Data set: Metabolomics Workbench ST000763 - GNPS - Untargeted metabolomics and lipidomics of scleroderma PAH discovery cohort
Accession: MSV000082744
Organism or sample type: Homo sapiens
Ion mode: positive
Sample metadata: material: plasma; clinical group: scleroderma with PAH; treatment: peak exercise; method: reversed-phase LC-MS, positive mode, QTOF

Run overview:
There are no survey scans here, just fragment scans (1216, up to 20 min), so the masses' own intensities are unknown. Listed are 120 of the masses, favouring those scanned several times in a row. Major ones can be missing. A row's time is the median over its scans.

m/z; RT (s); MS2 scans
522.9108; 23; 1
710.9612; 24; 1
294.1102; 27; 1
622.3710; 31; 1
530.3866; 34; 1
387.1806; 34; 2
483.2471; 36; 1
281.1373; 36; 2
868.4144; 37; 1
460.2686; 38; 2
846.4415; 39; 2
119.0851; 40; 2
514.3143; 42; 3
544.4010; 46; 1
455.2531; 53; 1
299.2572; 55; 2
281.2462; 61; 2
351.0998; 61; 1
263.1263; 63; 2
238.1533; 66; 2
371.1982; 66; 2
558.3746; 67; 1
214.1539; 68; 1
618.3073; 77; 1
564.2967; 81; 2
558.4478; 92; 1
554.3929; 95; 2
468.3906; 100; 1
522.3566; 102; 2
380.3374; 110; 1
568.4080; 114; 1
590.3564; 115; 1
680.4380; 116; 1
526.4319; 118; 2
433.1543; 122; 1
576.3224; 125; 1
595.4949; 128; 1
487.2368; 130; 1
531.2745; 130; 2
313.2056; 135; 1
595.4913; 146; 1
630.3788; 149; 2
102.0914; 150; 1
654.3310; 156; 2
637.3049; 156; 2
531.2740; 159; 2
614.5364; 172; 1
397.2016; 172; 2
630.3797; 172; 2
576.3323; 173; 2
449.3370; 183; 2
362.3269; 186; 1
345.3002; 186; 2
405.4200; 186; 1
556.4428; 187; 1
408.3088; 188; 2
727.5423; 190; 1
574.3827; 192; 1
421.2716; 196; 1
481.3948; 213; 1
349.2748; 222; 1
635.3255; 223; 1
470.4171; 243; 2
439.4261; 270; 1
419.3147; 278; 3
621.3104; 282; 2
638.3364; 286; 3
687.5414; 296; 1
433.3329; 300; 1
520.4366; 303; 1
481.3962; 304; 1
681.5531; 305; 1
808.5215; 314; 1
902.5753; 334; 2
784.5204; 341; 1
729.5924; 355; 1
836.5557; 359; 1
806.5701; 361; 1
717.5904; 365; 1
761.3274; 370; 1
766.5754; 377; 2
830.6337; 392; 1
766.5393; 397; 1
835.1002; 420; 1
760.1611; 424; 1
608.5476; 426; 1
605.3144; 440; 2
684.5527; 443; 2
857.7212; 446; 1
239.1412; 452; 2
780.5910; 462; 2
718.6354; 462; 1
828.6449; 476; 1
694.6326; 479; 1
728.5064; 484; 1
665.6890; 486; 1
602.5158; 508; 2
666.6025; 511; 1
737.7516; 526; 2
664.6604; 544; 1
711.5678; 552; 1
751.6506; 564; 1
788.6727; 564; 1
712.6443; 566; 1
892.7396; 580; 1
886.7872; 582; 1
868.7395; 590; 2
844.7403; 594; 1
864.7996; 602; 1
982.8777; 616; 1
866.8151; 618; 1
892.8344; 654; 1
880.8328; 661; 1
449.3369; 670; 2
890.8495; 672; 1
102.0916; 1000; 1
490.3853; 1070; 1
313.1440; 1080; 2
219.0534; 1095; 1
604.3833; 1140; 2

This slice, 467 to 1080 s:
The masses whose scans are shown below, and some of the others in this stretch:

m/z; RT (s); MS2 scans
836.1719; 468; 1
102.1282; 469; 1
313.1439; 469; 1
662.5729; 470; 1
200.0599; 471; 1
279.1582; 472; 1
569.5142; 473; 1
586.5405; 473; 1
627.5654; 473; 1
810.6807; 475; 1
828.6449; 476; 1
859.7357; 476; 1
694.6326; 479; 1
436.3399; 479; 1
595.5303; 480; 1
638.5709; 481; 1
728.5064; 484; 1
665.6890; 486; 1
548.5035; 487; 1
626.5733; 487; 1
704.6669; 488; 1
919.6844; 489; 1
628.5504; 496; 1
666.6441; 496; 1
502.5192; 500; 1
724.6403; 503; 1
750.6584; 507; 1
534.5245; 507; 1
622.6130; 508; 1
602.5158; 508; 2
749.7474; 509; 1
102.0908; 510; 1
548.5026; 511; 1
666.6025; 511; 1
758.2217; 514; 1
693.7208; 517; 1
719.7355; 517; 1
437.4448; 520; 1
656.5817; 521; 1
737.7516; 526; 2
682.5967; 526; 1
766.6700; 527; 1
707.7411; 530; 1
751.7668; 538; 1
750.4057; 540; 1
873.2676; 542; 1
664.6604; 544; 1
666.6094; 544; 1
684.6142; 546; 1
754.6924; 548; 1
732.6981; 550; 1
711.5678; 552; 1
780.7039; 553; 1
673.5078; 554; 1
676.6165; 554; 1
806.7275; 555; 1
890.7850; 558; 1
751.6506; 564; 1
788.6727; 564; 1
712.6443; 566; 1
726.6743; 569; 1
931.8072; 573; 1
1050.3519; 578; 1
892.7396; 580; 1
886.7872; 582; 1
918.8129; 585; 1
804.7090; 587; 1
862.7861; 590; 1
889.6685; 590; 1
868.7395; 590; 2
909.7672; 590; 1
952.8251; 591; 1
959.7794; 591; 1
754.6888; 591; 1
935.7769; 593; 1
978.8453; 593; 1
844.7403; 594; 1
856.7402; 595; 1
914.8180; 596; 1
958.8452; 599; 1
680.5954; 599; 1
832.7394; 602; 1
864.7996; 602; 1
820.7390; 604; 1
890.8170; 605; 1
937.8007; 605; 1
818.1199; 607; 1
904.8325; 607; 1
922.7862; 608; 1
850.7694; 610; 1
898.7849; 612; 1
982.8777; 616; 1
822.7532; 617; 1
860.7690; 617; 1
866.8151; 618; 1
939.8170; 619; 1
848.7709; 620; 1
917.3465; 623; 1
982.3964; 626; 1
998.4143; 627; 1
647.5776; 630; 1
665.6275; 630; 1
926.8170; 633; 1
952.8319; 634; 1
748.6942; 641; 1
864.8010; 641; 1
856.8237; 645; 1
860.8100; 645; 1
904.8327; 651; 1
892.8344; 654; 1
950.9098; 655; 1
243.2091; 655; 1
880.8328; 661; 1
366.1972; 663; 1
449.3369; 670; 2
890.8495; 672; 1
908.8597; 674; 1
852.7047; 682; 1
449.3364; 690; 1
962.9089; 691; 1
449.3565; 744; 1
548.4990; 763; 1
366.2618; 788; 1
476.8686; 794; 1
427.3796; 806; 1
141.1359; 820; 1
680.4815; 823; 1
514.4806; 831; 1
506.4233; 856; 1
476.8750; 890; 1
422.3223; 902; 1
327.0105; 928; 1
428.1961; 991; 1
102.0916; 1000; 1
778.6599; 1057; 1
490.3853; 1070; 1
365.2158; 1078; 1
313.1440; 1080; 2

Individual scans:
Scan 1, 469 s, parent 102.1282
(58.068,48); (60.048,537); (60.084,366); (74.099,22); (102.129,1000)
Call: Tentative composition C6H16N+.

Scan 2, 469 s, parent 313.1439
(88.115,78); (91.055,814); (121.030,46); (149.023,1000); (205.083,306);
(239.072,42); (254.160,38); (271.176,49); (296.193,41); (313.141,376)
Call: [M+H]+ of C19H20O4; probably Benzyl butyl phthalate, CCCCOC(=O)c1ccccc1C(=O)OCc1ccccc1 or a near isomer. This scan alone may not settle the call. Estimated probability 0.80.
Peak assignments:
  91.055 = C7H7+
  149.023 = C8H5O3+ loss of C11H16O
  313.141 = C19H21O4+ (precursor)

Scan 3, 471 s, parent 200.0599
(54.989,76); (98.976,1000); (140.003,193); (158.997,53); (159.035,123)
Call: Likely calcium adduct ion: CaC7H14NO3+. Estimated probability 0.58.

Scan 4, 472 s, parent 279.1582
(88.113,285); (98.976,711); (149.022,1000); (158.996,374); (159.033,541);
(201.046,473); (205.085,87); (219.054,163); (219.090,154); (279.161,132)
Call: Likely calcium adduct ion: CaC10H27N2O4+. Estimated probability 0.73.

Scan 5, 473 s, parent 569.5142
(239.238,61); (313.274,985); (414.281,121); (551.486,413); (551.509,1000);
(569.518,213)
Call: Ion formula C35H69O5+; adduct and structure open. This ion alone may not settle the call.

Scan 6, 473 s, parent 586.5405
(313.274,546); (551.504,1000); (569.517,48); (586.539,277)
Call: Fragments are those of a diacylglycerol. Mass fits DG 16:0_16:0, C35H68O5, as [M+NH4]+.
Peak assignments:
  313.274 = C19H37O3+
  551.504 = C35H67O4+ loss of H2O + NH3
  569.517 = C35H69O5+ loss of NH3
  586.539 = C35H72NO5+ (precursor)

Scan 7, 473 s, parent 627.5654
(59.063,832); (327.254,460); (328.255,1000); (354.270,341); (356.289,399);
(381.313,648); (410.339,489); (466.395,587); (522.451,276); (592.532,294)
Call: Ion formula C37H75N2O5+; adduct and structure open. This ion alone may not settle the call.

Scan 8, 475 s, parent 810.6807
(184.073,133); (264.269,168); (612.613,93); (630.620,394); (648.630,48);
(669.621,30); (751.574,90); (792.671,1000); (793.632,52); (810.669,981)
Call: A weak lead: HexCer 42:2;O2, C48H91NO8, [M+H]+. Estimated probability 0.55.
Peak assignments:
  264.269 = C18H34N+
  630.620 = C42H80NO2+ loss of C6H12O6
  648.630 = C42H82NO3+ loss of C6H10O5
  792.671 = C48H90NO7+ loss of H2O

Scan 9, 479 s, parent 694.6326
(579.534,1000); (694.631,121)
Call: Tentative composition C43H84NO5+. Estimated probability 0.70.
Peak assignments:
  579.534 = C37H71O4+ loss of C6H13NO
  694.631 = C43H84NO5+ (precursor)

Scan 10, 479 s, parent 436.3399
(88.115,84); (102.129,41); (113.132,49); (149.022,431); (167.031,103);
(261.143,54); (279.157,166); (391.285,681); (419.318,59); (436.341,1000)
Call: Ion C26H46NO4+, likely [M+NH4]+ of C26H42O4; structure open. This scan alone may not settle the call. Estimated probability 0.71.
Peak assignments:
  113.132 = C8H17+
  149.022 = C8H5O3+
  391.285 = C24H39O4+ loss of C2H7N
  419.318 = C26H43O4+ loss of NH3
  436.341 = C26H46NO4+ (precursor)

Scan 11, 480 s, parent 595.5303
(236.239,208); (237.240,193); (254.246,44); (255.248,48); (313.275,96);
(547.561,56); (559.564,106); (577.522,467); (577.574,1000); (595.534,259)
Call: Tentative composition C37H71O5+. Much of the strong signal is not assigned to this ion.

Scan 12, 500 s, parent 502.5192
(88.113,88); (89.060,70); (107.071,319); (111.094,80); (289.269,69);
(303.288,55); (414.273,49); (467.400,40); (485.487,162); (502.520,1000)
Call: Low-mass fragments fit 107.071 C4H11O3+, 89.060 C4H9O2+. Possible markers: 89.060 (polyethylene glycol unit).

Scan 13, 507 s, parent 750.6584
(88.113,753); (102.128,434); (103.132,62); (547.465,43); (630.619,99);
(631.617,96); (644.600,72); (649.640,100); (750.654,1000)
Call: Tentative composition C46H88NO6+. This scan alone may not settle the call. Estimated probability 0.67.
Peak assignments:
  630.619 = C42H80NO2+ loss of C4H8O4
  644.600 = C42H78NO3+ loss of C4H10O3
  750.654 = C46H88NO6+ (precursor)

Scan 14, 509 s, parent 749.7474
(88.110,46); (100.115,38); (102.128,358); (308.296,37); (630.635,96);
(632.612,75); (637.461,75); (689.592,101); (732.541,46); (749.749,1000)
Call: Tentative formulas, best first: C48H97N2O3+ 0.12. Low-mass fragments fit 102.128 C6H16N+.

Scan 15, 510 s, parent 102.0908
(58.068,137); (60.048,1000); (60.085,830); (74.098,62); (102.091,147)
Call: Tentative composition C5H12NO+.

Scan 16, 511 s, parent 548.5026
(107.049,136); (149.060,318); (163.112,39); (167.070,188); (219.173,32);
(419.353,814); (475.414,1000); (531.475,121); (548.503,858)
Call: [M+NH4]+ of C35H62O3; probably Irganox 1076, CCCCCCCCCCCCCCCCCCOC(=O)CCc1cc(C(C)(C)C)c(O)c(C(C)(C)C)c1 or a near isomer. Estimated probability 0.87. Likely class: Fatty Acyls.
Possible structures for C35H62O3 [M+NH4]+ (probability):
  Irganox 1076, CCCCCCCCCCCCCCCCCCOC(=O)CCc1cc(C(C)(C)C)c(O)c(C(C)(C)C)c1: 0.39
  octadecyl 3-(2,3-ditert-butyl-4-hydroxyphenyl)propanoate, CCCCCCCCCCCCCCCCCCOC(=O)CCc1ccc(O)c(C(C)(C)C)c1C(C)(C)C: 0.03
  none of these: 0.58
Peak assignments:
  107.049 = C7H7O+
  149.060 = C9H9O2+
  167.070 = C9H11O3+
  419.353 = C27H47O3+ loss of C8H19N
  475.414 = C31H55O3+ loss of C4H11N
  531.475 = C35H63O3+ loss of NH3
  548.503 = C35H66NO3+ (precursor)

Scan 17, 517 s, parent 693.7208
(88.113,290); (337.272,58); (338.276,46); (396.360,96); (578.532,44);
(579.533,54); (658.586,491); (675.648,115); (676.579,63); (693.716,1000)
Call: Likely inorganic or metal-containing ion. This scan alone may not settle the call. Estimated probability 0.78.

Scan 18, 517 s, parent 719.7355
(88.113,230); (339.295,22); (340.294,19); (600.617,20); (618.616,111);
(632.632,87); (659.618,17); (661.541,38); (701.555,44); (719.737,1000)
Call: Tentative formulas, best first: C47H95N2O2+ 0.12. Low-mass fragments fit 88.113 C5H14N+.

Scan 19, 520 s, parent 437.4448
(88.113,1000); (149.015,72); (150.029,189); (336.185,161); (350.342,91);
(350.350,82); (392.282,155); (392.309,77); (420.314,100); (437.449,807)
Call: Tentative formulas, best first: C28H57N2O+ 0.11. Low-mass fragments fit 88.113 C5H14N+.

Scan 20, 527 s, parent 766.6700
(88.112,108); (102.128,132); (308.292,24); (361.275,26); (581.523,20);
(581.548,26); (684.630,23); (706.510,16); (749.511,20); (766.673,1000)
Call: Low-mass fragments fit 102.128 C6H16N+, 88.112 C5H14N+.

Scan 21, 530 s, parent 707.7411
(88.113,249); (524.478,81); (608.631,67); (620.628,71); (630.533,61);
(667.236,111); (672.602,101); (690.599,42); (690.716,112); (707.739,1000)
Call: Precursor loses NH3 to 690.716. Low-mass fragments fit 88.113 C5H14N+.

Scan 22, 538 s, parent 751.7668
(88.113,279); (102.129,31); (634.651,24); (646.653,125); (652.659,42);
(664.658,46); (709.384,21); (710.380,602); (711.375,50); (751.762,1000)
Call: Low-mass fragments fit 102.129 C6H16N+, 88.113 C5H14N+.

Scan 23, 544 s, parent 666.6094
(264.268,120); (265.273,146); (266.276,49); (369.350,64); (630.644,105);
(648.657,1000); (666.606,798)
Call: Tentative composition C45H78NO2+. What was isolated is the M+2 isotope of that ion.

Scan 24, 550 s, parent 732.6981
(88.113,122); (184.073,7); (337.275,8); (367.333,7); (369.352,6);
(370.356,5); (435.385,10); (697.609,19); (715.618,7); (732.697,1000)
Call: Tentative formulas, best first: C46H90N3O3+ 0.10. Low-mass fragments fit 88.113 C5H14N+.

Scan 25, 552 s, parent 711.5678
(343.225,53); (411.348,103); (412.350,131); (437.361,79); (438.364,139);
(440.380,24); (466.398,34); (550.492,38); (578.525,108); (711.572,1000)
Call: Tentative composition C47H76NaO3+. This ion alone may not settle the call.

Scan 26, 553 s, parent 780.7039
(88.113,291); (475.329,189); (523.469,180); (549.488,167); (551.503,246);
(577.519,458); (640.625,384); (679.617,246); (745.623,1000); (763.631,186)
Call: Ion formula C48H94NO6+; adduct and structure open.

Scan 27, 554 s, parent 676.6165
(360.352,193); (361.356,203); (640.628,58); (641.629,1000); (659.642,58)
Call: Likely inorganic or metal-containing ion. Estimated probability 0.80.

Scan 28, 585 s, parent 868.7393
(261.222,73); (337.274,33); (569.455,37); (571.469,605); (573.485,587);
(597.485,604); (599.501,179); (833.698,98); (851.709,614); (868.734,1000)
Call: Lipid: TG 52:6 (C55H94O6, [M+NH4]+).
Peak assignments:
  261.222 = C18H29O+
  337.274 = C21H37O3+
  569.455 = C37H61O4+
  571.469 = C37H63O4+
  573.485 = C37H65O4+
  597.485 = C39H65O4+
  599.501 = C39H67O4+
  833.698 = C55H93O5+ loss of H2O + NH3
  851.709 = C55H95O6+ loss of NH3
  868.734 = C55H98NO6+ (precursor)

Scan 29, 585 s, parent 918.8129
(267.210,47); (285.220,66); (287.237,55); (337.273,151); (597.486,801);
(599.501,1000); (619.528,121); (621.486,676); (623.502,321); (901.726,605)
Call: Tentative composition C57H108NO7+.

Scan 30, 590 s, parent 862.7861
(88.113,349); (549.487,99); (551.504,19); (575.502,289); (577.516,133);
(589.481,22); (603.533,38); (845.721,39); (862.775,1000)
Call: Ion formula C54H104NO6+; adduct and structure open. Estimated probability 0.98. Likely class: Glycerolipids.
Peak assignments:
  549.487 = C35H65O4+
  551.504 = C35H67O4+
  575.502 = C37H67O4+
  577.516 = C37H69O4+
  603.533 = C39H71O4+

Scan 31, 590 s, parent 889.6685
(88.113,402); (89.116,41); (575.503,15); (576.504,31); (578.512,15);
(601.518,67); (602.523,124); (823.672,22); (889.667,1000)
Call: Appears at about the same time as scan 28, and the two masses fit one molecule, C55H94O6, as [M+NH4]+ there and [M+K]+ here. So this ion is probably C55H94KO6+.

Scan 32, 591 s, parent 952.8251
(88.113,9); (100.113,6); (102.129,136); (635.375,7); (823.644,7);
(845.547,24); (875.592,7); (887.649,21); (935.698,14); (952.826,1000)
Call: Low-mass fragments fit 102.129 C6H16N+, 88.113 C5H14N+.

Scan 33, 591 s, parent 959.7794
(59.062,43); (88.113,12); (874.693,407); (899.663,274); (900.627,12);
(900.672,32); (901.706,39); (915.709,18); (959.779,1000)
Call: Tentative composition C61H103N2O6+. This ion alone may not settle the call. Estimated probability 0.81.
Peak assignments:
  874.693 = C56H92NO6+ loss of C5H11N
  901.706 = C57H93N2O6+ loss of C4H10
  959.779 = C61H103N2O6+ (precursor)

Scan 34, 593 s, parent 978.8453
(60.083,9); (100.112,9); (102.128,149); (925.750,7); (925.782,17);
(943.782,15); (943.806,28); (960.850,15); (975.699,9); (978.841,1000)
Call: Precursor loses H2O + NH3 to 943.806. Low-mass fragments fit 102.128 C6H16N+, 100.112 C6H14N+.

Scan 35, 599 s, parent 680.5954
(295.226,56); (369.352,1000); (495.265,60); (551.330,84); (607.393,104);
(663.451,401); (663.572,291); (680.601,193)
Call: Ion C45H78NO3+, likely [M+NH4]+ of C45H74O3; structure open. Estimated probability 1.00.
Peak assignments:
  295.226 = C18H31O3+
  369.352 = C27H45+
  663.572 = C45H75O3+ loss of NH3
  680.601 = C45H78NO3+ (precursor)

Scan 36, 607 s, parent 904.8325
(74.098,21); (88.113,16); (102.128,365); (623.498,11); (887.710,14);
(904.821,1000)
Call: Tentative composition C57H110NO6+. Estimated probability 0.86.

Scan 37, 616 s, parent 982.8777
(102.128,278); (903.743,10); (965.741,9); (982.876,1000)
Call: Tentative composition C63H116NO6+. This scan alone may not settle the call. Estimated probability 0.80.

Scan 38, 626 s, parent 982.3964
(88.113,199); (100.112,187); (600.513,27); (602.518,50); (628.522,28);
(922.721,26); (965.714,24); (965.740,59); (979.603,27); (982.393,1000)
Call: Low-mass fragments fit 100.112 C6H14N+, 88.113 C5H14N+.

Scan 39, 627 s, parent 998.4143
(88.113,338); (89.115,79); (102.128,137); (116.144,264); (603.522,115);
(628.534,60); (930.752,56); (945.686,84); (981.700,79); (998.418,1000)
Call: Low-mass fragments fit 116.144 C7H18N+, 102.128 C6H16N+.

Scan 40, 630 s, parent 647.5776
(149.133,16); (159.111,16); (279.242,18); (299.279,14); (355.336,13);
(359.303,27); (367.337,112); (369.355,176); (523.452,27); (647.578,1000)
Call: Tentative composition C45H75O2+. This scan alone may not settle the call.

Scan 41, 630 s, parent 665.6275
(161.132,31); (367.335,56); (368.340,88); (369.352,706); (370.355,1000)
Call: Tentative composition C46H81O2+. This scan alone may not settle the call.

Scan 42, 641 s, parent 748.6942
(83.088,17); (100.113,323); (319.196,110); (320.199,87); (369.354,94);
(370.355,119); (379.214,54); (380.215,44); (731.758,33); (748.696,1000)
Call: Tentative composition C51H90NO2+.

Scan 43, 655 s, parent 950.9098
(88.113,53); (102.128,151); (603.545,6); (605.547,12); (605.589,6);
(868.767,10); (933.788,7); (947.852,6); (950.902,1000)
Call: Low-mass fragments fit 102.128 C6H16N+, 88.113 C5H14N+.

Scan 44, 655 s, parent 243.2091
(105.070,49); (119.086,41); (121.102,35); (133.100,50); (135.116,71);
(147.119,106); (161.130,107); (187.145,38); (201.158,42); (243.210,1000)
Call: Tentative composition C18H27+. This scan alone may not settle the call.

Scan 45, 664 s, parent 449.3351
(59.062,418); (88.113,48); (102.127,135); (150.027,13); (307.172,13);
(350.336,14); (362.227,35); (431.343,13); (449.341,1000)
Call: Low-mass fragments fit 102.127 C6H16N+, 88.113 C5H14N+.

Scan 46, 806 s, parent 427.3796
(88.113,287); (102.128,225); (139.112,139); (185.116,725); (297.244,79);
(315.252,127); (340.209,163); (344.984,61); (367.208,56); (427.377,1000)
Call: Low-mass fragments fit 102.128 C6H16N+, 88.113 C5H14N+.

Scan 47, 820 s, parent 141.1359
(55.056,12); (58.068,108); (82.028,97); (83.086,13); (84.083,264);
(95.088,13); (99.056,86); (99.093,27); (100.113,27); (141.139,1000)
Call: Not annotated.

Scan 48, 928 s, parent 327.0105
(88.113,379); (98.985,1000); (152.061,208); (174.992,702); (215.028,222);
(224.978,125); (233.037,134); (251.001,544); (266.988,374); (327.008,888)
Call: Ion C9H19Cl3O4P+, likely [M+H]+ of C9H18Cl3O4P; structure open.

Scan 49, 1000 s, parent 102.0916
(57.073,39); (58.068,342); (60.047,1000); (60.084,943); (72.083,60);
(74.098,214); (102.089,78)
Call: Tentative composition C5H12NO+. Much of the strong signal is not assigned to this ion.

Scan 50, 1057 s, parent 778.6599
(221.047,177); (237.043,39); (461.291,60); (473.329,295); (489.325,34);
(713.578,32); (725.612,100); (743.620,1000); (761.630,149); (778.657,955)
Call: Precursor loses NH3 to 761.630, H2O + NH3 to 743.620.

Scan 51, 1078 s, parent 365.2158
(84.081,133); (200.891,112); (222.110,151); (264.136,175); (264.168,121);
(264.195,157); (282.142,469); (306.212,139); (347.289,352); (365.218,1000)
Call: Low-mass fragments fit 84.081 C5H10N+. Possible markers: 84.081 (lysine or pipecolate immonium).

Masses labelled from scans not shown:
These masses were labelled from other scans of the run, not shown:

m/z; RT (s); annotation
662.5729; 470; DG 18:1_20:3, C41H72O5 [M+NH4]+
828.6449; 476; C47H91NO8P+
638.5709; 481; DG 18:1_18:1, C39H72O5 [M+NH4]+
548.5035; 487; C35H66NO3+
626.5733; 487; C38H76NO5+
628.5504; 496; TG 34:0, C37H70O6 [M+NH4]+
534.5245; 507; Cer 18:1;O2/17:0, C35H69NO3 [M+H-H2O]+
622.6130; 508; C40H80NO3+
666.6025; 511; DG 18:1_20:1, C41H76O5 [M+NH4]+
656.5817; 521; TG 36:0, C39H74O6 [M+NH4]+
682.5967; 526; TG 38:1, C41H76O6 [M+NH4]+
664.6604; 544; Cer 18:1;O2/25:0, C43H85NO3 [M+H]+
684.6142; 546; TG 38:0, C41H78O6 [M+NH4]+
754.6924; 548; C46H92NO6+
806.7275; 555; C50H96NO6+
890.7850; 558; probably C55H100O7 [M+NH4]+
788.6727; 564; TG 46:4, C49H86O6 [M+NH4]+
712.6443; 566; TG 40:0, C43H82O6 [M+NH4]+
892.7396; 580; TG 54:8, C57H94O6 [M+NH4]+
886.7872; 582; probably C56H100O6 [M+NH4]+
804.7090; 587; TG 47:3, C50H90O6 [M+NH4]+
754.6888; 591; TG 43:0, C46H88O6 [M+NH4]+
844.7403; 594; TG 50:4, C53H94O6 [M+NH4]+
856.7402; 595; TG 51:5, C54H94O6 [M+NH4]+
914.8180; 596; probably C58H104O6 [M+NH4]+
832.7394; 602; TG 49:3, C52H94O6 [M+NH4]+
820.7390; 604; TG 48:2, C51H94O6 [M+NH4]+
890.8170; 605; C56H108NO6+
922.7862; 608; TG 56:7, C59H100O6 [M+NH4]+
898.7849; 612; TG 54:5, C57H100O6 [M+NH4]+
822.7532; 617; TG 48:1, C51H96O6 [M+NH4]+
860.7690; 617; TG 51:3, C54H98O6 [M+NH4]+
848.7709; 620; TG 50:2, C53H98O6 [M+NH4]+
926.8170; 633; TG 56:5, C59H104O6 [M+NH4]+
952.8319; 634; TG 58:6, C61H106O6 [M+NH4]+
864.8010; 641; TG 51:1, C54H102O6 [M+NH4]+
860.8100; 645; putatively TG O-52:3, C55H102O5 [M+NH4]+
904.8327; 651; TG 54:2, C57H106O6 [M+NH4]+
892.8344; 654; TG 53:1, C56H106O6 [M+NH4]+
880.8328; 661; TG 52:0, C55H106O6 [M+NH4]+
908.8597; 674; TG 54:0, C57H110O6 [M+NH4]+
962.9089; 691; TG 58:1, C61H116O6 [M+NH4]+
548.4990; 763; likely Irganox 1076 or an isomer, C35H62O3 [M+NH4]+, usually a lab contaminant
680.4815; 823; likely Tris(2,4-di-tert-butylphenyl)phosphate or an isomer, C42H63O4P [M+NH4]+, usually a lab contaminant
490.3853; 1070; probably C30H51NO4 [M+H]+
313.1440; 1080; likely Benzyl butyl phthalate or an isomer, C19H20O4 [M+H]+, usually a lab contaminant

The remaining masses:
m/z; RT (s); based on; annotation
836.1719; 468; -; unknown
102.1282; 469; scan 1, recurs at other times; tentatively C6H16N+ (perhaps background, or a peak's tail)
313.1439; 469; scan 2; likely Benzyl butyl phthalate or an isomer, C19H20O4 [M+H]+, usually a lab contaminant
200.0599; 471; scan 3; probably a calcium adduct ion
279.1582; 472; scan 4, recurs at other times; probably a calcium adduct ion (perhaps background, or a peak's tail)
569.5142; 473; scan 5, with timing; probably [M+H]+ of the molecule that gives 586.5405 (DG 16:0_16:0)
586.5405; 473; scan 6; DG 16:0_16:0, C35H68O5 [M+NH4]+
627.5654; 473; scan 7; probably C37H75N2O5+
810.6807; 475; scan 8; tentatively HexCer 42:2;O2, C48H91NO8 [M+H]+
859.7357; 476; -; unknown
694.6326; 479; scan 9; tentatively C43H84NO5+
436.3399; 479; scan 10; probably C26H42O4 [M+NH4]+
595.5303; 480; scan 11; tentatively C37H71O5+ (the spectrum may be mixed)
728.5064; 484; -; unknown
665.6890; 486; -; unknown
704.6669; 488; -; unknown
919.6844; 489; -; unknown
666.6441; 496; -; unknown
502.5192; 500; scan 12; unknown
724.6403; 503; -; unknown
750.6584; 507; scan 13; tentatively C46H88NO6+
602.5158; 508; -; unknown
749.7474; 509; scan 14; unknown
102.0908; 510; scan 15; tentatively C5H12NO+
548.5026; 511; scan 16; likely Irganox 1076 or an isomer, C35H62O3 [M+NH4]+, usually a lab contaminant
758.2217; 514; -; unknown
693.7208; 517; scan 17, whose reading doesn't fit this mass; unknown
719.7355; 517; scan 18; unknown
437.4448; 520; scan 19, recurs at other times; unknown (perhaps background, or a peak's tail)
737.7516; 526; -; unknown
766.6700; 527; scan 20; unknown
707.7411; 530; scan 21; unknown
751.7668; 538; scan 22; unknown
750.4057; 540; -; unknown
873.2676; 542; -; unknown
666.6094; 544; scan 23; perhaps an isotope peak of C45H78NO2+
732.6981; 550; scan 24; unknown
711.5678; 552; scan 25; tentatively C47H76NaO3+
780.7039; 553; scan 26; probably C48H94NO6+
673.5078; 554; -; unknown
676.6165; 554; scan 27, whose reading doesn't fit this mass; unknown
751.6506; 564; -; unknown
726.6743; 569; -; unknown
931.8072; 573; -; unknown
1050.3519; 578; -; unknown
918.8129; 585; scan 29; tentatively C57H108NO7+
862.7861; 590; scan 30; C54H104NO6+
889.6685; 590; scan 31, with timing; probably [M+K]+ of the molecule that gives 868.7395 (TG 52:6)
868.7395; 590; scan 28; TG 52:6, C55H94O6 [M+NH4]+
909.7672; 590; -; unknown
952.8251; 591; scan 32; unknown
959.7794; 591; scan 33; tentatively C61H103N2O6+
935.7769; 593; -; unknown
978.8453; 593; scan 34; unknown
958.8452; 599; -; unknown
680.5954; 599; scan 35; probably C45H74O3 [M+NH4]+
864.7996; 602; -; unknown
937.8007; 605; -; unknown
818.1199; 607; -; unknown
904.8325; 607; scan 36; tentatively C57H110NO6+
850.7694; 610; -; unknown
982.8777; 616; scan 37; tentatively C63H116NO6+
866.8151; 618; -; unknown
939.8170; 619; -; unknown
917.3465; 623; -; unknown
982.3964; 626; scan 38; unknown
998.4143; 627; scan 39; unknown
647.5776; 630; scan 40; tentatively C45H75O2+
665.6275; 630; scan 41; tentatively C46H81O2+
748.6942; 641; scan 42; tentatively C51H90NO2+
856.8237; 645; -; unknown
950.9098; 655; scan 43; unknown
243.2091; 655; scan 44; tentatively C18H27+
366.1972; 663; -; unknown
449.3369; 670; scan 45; unknown
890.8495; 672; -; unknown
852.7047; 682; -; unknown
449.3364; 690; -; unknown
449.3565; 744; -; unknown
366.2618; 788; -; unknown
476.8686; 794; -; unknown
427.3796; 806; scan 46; unknown
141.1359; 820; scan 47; unknown
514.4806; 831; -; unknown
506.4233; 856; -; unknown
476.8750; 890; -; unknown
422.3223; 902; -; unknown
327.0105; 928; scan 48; probably C9H18Cl3O4P [M+H]+
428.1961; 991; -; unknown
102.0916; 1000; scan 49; tentatively C5H12NO+ (the spectrum may be mixed)
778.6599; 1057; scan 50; unknown
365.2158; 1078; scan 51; unknown

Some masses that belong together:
- At 473 s, 2 masses probably come from one molecule, DG 16:0_16:0 (C35H68O5): 586.5405 [M+NH4]+ and 569.5142 [M+H]+.
- At 590 s, 2 masses probably come from one molecule, TG 52:6 (C55H94O6): 868.7395 [M+NH4]+ and 889.6685 [M+K]+.